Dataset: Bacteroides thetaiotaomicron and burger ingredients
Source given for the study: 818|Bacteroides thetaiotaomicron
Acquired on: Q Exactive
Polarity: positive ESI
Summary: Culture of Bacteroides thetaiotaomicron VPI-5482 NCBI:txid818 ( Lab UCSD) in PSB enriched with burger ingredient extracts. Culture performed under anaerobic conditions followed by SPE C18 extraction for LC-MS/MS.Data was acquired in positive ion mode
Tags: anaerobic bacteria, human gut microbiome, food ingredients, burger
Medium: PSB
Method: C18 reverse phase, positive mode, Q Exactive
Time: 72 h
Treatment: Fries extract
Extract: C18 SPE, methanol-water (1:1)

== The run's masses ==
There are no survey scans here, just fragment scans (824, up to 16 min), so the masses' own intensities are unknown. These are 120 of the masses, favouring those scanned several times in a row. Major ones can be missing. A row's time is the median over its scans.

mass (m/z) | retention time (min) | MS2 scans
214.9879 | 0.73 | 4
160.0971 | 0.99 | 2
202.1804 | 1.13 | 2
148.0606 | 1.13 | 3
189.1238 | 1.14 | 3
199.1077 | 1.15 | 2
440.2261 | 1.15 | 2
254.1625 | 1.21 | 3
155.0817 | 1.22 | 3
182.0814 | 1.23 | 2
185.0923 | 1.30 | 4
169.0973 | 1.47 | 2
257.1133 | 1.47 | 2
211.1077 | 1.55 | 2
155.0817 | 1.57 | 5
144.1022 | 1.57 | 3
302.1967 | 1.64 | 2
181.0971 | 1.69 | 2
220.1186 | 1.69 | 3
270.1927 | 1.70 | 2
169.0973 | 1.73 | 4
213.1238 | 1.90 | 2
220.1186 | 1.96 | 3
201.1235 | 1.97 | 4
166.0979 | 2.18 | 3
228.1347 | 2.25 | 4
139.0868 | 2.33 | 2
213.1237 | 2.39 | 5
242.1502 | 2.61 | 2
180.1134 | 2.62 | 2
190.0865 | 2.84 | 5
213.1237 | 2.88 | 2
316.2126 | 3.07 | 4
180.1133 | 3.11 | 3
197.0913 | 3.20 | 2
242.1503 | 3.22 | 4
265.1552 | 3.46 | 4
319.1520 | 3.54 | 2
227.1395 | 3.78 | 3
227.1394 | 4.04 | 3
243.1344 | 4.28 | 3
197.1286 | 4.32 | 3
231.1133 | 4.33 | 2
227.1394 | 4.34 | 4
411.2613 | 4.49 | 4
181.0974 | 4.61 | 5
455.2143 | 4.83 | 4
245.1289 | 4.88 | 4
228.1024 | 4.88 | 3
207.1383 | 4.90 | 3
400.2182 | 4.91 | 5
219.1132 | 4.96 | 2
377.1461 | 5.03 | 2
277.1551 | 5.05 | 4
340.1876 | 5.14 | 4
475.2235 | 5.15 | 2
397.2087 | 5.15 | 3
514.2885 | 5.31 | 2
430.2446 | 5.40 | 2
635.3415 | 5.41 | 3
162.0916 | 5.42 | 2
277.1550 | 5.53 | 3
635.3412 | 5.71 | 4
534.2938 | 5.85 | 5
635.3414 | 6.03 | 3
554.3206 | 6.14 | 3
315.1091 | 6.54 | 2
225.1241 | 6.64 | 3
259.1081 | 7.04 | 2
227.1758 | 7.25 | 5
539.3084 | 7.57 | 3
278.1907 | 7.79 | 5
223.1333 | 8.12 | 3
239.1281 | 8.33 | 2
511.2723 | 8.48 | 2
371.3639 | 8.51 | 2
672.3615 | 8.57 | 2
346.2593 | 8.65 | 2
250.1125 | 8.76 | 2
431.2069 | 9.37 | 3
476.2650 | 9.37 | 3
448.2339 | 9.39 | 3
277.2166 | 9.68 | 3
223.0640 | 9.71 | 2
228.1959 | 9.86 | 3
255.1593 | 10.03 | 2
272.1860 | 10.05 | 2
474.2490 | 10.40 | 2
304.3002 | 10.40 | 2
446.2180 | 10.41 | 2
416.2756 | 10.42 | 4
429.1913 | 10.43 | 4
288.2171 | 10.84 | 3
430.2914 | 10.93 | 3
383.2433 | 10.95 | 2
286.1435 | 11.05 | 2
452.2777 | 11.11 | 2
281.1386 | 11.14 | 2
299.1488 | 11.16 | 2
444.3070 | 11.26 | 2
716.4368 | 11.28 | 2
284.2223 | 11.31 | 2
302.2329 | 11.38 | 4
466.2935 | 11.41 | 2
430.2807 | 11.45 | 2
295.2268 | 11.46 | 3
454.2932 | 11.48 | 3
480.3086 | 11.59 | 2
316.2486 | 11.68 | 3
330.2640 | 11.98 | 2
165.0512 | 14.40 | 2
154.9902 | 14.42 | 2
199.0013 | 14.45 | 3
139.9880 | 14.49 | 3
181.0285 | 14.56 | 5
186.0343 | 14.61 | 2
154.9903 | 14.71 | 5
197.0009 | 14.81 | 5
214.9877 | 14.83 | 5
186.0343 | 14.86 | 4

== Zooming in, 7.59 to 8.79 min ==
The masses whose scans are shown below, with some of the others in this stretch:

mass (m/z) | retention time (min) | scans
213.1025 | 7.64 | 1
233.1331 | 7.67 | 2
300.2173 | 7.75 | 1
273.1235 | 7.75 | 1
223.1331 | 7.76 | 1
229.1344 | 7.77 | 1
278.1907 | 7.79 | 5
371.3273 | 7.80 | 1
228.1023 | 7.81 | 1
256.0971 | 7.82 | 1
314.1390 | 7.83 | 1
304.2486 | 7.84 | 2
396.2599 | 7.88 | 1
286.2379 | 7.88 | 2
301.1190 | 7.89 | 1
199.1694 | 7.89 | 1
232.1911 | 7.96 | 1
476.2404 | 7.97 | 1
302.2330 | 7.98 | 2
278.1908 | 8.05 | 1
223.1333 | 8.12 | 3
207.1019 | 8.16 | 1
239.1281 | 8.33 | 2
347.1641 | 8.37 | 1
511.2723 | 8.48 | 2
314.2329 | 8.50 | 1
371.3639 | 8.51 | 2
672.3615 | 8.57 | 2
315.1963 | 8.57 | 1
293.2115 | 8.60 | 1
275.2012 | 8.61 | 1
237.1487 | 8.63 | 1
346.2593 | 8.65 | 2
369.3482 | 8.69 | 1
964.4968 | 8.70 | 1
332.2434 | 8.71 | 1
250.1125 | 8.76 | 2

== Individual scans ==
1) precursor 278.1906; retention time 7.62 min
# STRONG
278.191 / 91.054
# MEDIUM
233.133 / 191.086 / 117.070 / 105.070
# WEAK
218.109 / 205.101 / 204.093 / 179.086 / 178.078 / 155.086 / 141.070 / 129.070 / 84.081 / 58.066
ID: [M+H]+ of Amitriptyline (C20H23N); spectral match. CN(C)CCC=C1c2ccccc2CCc2ccccc21.
Assigned peaks:
  278.191 precursor
  233.133 C18H17+
  218.109 C17H14+•
  205.101 C16H13+ from *C=C1c2ccccc2CCc2ccccc21
  191.086 C15H11+
  179.086 C14H11+
  155.086 C12H11+
  141.070 C11H9+
  129.070 C10H9+
  117.070 C9H9+
  105.070 C8H9+
  91.054 C7H7+ benzyl/tropylium
  84.081 C5H10N+
  58.066 C3H8N+ dimethyliminium

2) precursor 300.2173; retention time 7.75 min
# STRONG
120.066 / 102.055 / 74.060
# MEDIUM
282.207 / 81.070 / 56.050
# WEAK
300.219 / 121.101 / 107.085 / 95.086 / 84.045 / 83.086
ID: Ion C16H30NO4+, likely [M+H]+ of C16H29NO4; structure open. Confidence 0.95. Likely class: Carboxylic acids and derivatives.
Assigned peaks:
  300.219 precursor
  282.207 C16H28NO3+
  120.066 C4H10NO3+
  102.055 C4H8NO2+
  84.045 C4H6NO+
  83.086 C6H11+
  81.070 C6H9+
  74.060 C3H8NO+
  56.050 C3H6N+

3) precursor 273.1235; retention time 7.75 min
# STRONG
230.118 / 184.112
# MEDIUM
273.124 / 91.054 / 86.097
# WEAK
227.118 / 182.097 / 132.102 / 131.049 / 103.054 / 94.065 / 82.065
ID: Ion C15H17N2O3+, likely [M+H]+ of C15H16N2O3; structure open. Confidence 1.00.
Assigned peaks:
  273.124 precursor
  230.118 C14H16NO2+
  227.118 C14H15N2O+
  184.112 C13H14N+
  131.049 C9H7O+
  103.054 C8H7+
  94.065 C6H8N+
  91.054 C7H7+
  86.097 C5H12N+
  82.065 C5H8N+

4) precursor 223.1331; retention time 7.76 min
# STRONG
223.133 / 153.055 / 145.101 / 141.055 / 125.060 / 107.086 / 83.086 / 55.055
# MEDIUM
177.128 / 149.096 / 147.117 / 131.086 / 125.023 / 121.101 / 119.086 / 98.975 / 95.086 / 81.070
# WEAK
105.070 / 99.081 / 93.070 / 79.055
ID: Ion formula C13H19O3+; adduct and structure open. Confidence 0.99.
Assigned peaks:
  223.133 precursor
  177.128 C12H17O+
  153.055 C8H9O3+
  149.096 C10H13O+
  147.117 C11H15+
  145.101 C11H13+
  141.055 C7H9O3+
  131.086 C10H11+
  125.060 C7H9O2+
  125.023 C6H5O3+
  121.101 C9H13+
  119.086 C9H11+
  107.086 C8H11+
  105.070 C8H9+
  99.081 C6H11O+
  95.086 C7H11+
  93.070 C7H9+
  83.086 C6H11+
  81.070 C6H9+
  79.055 C6H7+
  55.055 C4H7+

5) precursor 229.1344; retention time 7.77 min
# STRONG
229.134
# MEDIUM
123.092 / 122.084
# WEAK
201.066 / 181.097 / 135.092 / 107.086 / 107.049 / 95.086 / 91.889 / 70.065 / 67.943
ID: Ion C14H17N2O+, likely [M+H]+ of C14H16N2O; structure open. Confidence 0.88.
Chance of each structure for C14H16N2O [M+H]+:
  2-(3,6-dimethylpyrazin-2-yl)-1-phenylethanol, Cc1cnc(C)c(CC(O)c2ccccc2)n1 0.11
  other 0.89
Assigned peaks:
  229.134 precursor
  135.092 C8H11N2+
  123.092 C7H11N2+
  122.084 C7H10N2+•
  107.086 C8H11+
  107.049 C7H7O+
  95.086 C7H11+
  70.065 C4H8N+

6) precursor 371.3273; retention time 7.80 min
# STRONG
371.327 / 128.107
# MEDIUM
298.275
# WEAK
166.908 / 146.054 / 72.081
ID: Ion formula C21H43N2O3+; adduct and structure open. Confidence 0.95.
Assigned peaks:
  371.327 precursor
  298.275 C18H36NO2+
  128.107 C7H14NO+
  72.081 C4H10N+

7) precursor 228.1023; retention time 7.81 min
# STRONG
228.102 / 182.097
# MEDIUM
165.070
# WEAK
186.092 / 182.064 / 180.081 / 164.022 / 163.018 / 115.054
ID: Ion formula C14H14NO2+; adduct and structure open. Confidence 1.00.
Assigned peaks:
  228.102 precursor
  186.092 C12H12NO+
  182.097 C13H12N+
  180.081 C13H10N+
  165.070 C13H9+

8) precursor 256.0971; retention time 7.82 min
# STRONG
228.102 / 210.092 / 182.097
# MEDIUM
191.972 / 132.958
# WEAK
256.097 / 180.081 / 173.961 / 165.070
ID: Comes out with scan 3, and together they fit one molecule, C15H16N2O3, as [M+H]+ there and [M+H-NH3]+ here. That would make the ion C15H14NO3+.
Chance of each structure for C15H13NO3 [M+H]+:
  O=Cc1ccc2n1C(Cc1ccccc1)C(=O)OC2 0.38
  other 0.62
Assigned peaks:
  256.097 precursor
  228.102 C14H14NO2+
  210.092 C14H12NO+
  182.097 C13H12N+
  180.081 C13H10N+
  165.070 C13H9+

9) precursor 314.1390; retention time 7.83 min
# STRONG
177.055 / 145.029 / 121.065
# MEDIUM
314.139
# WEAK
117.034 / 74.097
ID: feruloyltyramine, C18H19NO4, [M+H]+, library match (level 2). SMILES COc1cc(C=CC(=O)NCCc2ccc(O)cc2)ccc1O.
Assigned peaks:
  314.139 precursor
  177.055 C10H9O3+ feruloyl acylium
  145.029 C9H5O2+
  121.065 C8H9O+ from *CCc1ccc(O)cc1
  117.034 C8H5O+

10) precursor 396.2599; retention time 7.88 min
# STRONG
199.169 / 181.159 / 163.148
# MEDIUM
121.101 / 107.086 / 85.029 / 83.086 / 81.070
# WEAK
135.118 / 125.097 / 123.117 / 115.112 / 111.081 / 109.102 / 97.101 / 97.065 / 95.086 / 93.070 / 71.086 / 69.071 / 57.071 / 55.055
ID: Ion C18H38NO8+, likely [M+NH4]+ of C18H34O8; structure open. Confidence 0.99. Likely class: Fatty Acyls.
Assigned peaks:
  199.169 C12H23O2+
  181.159 C12H21O+
  163.148 C12H19+
  125.097 C8H13O+
  123.117 C9H15+
  121.101 C9H13+
  115.112 C7H15O+
  111.081 C7H11O+
  109.102 C8H13+
  107.086 C8H11+
  97.101 C7H13+
  97.065 C6H9O+
  95.086 C7H11+
  85.029 C4H5O2+
  83.086 C6H11+
  81.070 C6H9+
  71.086 C5H11+
  69.071 C5H9+
  57.071 C4H9+
  55.055 C4H7+

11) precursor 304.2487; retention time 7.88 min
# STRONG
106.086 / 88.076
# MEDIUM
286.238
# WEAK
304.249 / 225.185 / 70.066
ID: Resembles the [M+H]+ spectrum of a known compound (O=C(CCCCCCCCCO)N(CCO)CCO, m/z 276.2169); the precursor differs by +C2H4. Formula C16H33NO4, [M+H]+. Likely change: C2H4 more (chain two carbons longer, or two methyls). The link is tentative.
Assigned peaks:
  304.249 precursor
  286.238 C16H32NO3+
  106.086 C4H12NO2+
  88.076 C4H10NO+
  70.066 C4H8N+

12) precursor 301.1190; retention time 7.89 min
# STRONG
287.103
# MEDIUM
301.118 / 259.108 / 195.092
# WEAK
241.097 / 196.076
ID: Ion C16H17N2O4+, likely [M+H]+ of C16H16N2O4; structure open. Confidence 0.98.
Chance of each structure for C16H16N2O4 [M+H]+:
  COC(=O)c1ccc(NC(Cc2ccccc2)C(=O)O)cn1 (in silico) 0.16
  other 0.84
Assigned peaks:
  301.118 precursor
  287.103 C15H15N2O4+
  259.108 C14H15N2O3+
  241.097 C14H13N2O2+
  196.076 C13H10NO+
  195.092 C13H11N2+

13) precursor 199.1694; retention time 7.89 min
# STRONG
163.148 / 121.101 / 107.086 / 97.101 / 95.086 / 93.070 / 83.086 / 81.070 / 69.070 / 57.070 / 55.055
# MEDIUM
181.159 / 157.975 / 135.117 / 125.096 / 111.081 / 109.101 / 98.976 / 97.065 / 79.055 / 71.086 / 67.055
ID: Ion formula C12H23O2+; adduct and structure open. Confidence 1.00.
Assigned peaks:
  181.159 C12H21O+
  163.148 C12H19+
  135.117 C10H15+
  125.096 C8H13O+
  121.101 C9H13+
  111.081 C7H11O+
  109.101 C8H13+
  107.086 C8H11+
  97.101 C7H13+
  97.065 C6H9O+
  95.086 C7H11+
  93.070 C7H9+
  83.086 C6H11+
  81.070 C6H9+
  79.055 C6H7+
  71.086 C5H11+
  69.070 C5H9+
  67.055 C5H7+
  57.070 C4H9+
  55.055 C4H7+

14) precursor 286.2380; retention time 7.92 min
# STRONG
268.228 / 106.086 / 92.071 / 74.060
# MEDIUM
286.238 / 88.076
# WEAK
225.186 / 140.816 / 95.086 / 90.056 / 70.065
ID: Elutes with scan 11, and together they fit one molecule, C16H33NO4, as [M+H]+ there and [M+H-H2O]+ here. That would make the ion C16H32NO3+.
Assigned peaks:
  286.238 precursor
  268.228 C16H30NO2+
  225.186 C14H25O2+
  106.086 C4H12NO2+
  95.086 C7H11+
  92.071 C3H10NO2+
  90.056 C3H8NO2+
  88.076 C4H10NO+
  74.060 C3H8NO+
  70.065 C4H8N+

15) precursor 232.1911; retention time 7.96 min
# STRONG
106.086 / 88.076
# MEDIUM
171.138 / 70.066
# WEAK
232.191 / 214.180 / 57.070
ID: Likely N,N-bis(2-hydroxyethyl)octanamide, CCCCCCCC(=O)N(CCO)CCO (C12H25NO3, [M+H]+). Confidence 0.78.
Chance of each structure for C12H25NO3 [M+H]+:
  N,N-bis(2-hydroxyethyl)octanamide, CCCCCCCC(=O)N(CCO)CCO 0.78
  other 0.22
Assigned peaks:
  232.191 precursor
  171.138 C10H19O2+
  106.086 C4H12NO2+ from *N(CCO)CCO
  88.076 C4H10NO+
  70.066 C4H8N+
  57.070 C4H9+ from *CCCC

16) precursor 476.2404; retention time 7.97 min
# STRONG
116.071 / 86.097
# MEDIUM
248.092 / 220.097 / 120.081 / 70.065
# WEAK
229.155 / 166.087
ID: Ion formula C24H34N3O7+; adduct and structure open. Confidence 1.00.
Assigned peaks:
  248.092 C13H14NO4+
  229.155 C11H21N2O3+
  220.097 C12H14NO3+
  120.081 C8H10N+
  116.071 C5H10NO2+
  86.097 C5H12N+
  70.065 C4H8N+

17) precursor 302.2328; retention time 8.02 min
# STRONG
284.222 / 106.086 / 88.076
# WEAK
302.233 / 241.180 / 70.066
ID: Ion C16H32NO4+, likely [M+H]+ of C16H31NO4; structure open. Confidence 0.99. Likely class: Fatty Acyls.
Assigned peaks:
  302.233 precursor
  284.222 C16H30NO3+
  241.180 C14H25O3+
  106.086 C4H12NO2+
  88.076 C4H10NO+
  70.066 C4H8N+

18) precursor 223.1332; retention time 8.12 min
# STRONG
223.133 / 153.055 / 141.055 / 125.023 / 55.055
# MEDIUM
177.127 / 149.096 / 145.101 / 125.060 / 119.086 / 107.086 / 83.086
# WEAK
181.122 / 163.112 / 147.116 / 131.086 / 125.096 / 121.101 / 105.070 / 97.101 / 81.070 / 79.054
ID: Ion formula C13H19O3+; adduct and structure open. Confidence 0.99.
Assigned peaks:
  223.133 precursor
  181.122 C11H17O2+
  177.127 C12H17O+
  163.112 C11H15O+
  153.055 C8H9O3+
  149.096 C10H13O+
  147.116 C11H15+
  145.101 C11H13+
  141.055 C7H9O3+
  131.086 C10H11+
  125.096 C8H13O+
  125.060 C7H9O2+
  125.023 C6H5O3+
  121.101 C9H13+
  119.086 C9H11+
  107.086 C8H11+
  105.070 C8H9+
  97.101 C7H13+
  83.086 C6H11+
  81.070 C6H9+
  79.054 C6H7+
  55.055 C4H7+

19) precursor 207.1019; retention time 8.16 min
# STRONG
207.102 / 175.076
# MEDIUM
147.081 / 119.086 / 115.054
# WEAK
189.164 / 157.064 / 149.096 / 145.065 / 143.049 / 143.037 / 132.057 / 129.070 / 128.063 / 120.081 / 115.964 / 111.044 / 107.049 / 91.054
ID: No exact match. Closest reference: Sinapyl alcohol, COc1cc(C=CCO)cc(OC)c1O ([M+H-H2O]+ 193.0859), shifted by +14.0157 (+CH2). That gives C12H15O3+. The link is tentative.
Assigned peaks:
  207.102 precursor
  175.076 C11H11O2+
  157.064 C11H9O+
  147.081 C10H11O+
  145.065 C10H9O+
  143.049 C10H7O+
  129.070 C10H9+
  119.086 C9H11+
  115.054 C9H7+
  91.054 C7H7+

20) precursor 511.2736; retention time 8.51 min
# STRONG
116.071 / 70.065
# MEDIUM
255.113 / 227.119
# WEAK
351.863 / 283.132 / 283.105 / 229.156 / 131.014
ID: Small ions: 116.071 C5H10NO2+, 70.065 C4H8N+. Commonly read as 70.065 (proline immonium), though other structures fit. Formula: undetermined. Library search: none.

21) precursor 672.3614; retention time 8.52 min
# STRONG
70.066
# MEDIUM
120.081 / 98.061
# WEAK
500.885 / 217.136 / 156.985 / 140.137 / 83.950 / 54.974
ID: Ion C34H50N5O9+, likely [M+H]+ of C34H49N5O9; structure open. Confidence 0.86.
Assigned peaks:
  120.081 C8H10N+
  98.061 C5H8NO+
  70.066 C4H8N+

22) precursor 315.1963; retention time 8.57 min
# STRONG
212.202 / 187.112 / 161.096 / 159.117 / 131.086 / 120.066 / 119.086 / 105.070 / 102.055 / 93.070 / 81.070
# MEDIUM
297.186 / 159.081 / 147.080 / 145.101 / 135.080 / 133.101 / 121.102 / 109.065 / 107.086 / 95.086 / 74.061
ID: Precursor loses H2O to 297.186. Small ions: 159.117 C12H15+, 145.101 C11H13+, 135.080 C9H11O+, 133.101 C10H13+, 131.086 C10H11+, 121.102 C9H13+, 119.086 C9H11+, 109.065 C7H9O+, 107.086 C8H11+, 105.070 C8H9+, 102.055 C4H8NO2+, 95.086 C7H11+, 93.070 C7H9+, 81.070 C6H9+, 74.061 C3H8NO+. Formula: undetermined. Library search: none.

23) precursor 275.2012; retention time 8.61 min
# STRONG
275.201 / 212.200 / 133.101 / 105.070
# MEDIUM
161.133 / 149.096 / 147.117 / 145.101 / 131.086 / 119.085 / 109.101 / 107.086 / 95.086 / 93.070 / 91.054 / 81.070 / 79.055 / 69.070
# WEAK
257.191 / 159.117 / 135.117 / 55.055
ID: Ion formula C18H27O2+; adduct and structure open. Confidence 1.00. Likely class: Fatty Acyls.
Assigned peaks:
  275.201 precursor
  257.191 C18H25O+
  161.133 C12H17+
  159.117 C12H15+
  149.096 C10H13O+
  147.117 C11H15+
  145.101 C11H13+
  135.117 C10H15+
  133.101 C10H13+
  131.086 C10H11+
  119.085 C9H11+
  109.101 C8H13+
  107.086 C8H11+
  105.070 C8H9+
  95.086 C7H11+
  93.070 C7H9+
  91.054 C7H7+
  81.070 C6H9+
  79.055 C6H7+
  69.070 C5H9+
  55.055 C4H7+

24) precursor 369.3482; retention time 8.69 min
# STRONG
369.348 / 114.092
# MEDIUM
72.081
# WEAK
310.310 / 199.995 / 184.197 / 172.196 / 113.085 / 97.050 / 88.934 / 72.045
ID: Ion C22H45N2O2+, likely [M+H]+ of C22H44N2O2; structure open. Confidence 0.83. Likely class: Carboximidic acids and derivatives.
Assigned peaks:
  369.348 precursor
  310.310 C20H40NO+
  114.092 C6H12NO+
  72.081 C4H10N+
  72.045 C3H6NO+

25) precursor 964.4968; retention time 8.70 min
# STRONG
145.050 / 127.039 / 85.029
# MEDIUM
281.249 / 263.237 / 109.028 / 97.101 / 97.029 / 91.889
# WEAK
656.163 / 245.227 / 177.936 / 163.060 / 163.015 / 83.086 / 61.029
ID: Ion formula probably C42H78NO23+. This ion alone may not settle the call. Confidence 0.65.
Assigned peaks:
  281.249 C18H33O2+
  263.237 C18H31O+
  245.227 C18H29+
  163.060 C6H11O5+
  145.050 C6H9O4+
  127.039 C6H7O3+
  109.028 C6H5O2+
  97.101 C7H13+
  97.029 C5H5O2+
  85.029 C4H5O2+
  83.086 C6H11+
  61.029 C2H5O2+

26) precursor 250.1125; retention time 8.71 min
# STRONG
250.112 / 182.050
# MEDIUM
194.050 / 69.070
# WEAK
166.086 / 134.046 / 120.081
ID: [M+H]+ of C11H15N5S; best candidate, uncertain: N-(3-methylbut-2-enyl)-2-methylsulfanyl-7H-purin-6-amine, CSc1nc(NCC=C(C)C)c2[nH]cnc2n1. Confidence 0.62.
Chance of each structure for C11H15N5S [M+H]+:
  N-(3-methylbut-2-enyl)-2-methylsulfanyl-7H-purin-6-amine, CSc1nc(NCC=C(C)C)c2[nH]cnc2n1 0.62
  other 0.38
Assigned peaks:
  250.112 precursor
  194.050 C7H8N5S+
  182.050 C6H8N5S+
  134.046 C5H4N5+
  120.081 C8H10N+
  69.070 C5H9+

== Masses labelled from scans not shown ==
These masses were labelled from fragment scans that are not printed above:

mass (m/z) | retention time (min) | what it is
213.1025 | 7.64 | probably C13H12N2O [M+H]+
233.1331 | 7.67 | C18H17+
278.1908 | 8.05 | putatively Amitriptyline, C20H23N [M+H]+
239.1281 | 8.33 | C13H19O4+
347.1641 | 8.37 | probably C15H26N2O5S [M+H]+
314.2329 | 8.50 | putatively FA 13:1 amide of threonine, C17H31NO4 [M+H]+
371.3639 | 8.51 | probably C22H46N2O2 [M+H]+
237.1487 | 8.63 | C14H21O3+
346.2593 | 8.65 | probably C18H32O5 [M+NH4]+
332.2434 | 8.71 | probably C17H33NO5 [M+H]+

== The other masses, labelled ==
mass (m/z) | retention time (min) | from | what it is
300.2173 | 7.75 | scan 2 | probably C16H29NO4 [M+H]+
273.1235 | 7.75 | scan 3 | probably C15H16N2O3 [M+H]+
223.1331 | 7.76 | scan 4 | C13H19O3+
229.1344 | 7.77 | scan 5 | probably C14H16N2O [M+H]+
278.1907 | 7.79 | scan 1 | putatively Amitriptyline, C20H23N [M+H]+
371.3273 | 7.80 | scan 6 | C21H43N2O3+
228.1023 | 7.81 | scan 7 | C14H14NO2+
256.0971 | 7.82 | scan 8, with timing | probably [M+H-NH3]+ of the molecule that gives 273.1235 (C15H16N2O3)
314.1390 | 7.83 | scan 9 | putatively feruloyltyramine, C18H19NO4 [M+H]+
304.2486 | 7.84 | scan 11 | probably C16H33NO4 [M+H]+
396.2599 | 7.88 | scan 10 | probably C18H34O8 [M+NH4]+
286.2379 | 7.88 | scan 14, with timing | probably [M+H-H2O]+ of the molecule that gives 304.2486 (C16H33NO4)
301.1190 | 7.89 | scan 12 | probably C16H16N2O4 [M+H]+
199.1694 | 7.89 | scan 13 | C12H23O2+
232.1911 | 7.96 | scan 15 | likely N,N-bis(2-hydroxyethyl)octanamide, C12H25NO3 [M+H]+, usually a lab contaminant
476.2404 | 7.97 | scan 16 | C24H34N3O7+
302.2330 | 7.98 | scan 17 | probably C16H31NO4 [M+H]+
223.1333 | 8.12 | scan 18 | C13H19O3+
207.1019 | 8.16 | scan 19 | C12H15O3+
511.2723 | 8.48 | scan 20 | unknown
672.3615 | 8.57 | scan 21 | probably C34H49N5O9 [M+H]+
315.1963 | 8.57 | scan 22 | unknown
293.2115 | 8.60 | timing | probably [M+H-2H2O]+ of the molecule that gives 346.2593 (C18H32O5)
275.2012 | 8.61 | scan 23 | C18H27O2+
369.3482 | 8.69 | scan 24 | probably C22H44N2O2 [M+H]+
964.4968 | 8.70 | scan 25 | tentatively C42H78NO23+
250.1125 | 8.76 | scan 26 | tentatively N-(3-methylbut-2-enyl)-2-methylsulfanyl-7H-purin-6-amine, C11H15N5S [M+H]+

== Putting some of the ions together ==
- At 7.75 min, 2 masses probably come from one molecule, C15H16N2O3: 273.1235 [M+H]+ and 256.0971 [M+H-NH3]+.
- At 7.84 min, 2 masses probably come from one molecule, C16H33NO4: 304.2486 [M+H]+ and 286.2379 [M+H-H2O]+.
- At 8.65 min, 2 masses probably come from one molecule, C18H32O5: 346.2593 [M+NH4]+ and 293.2115 [M+H-2H2O]+.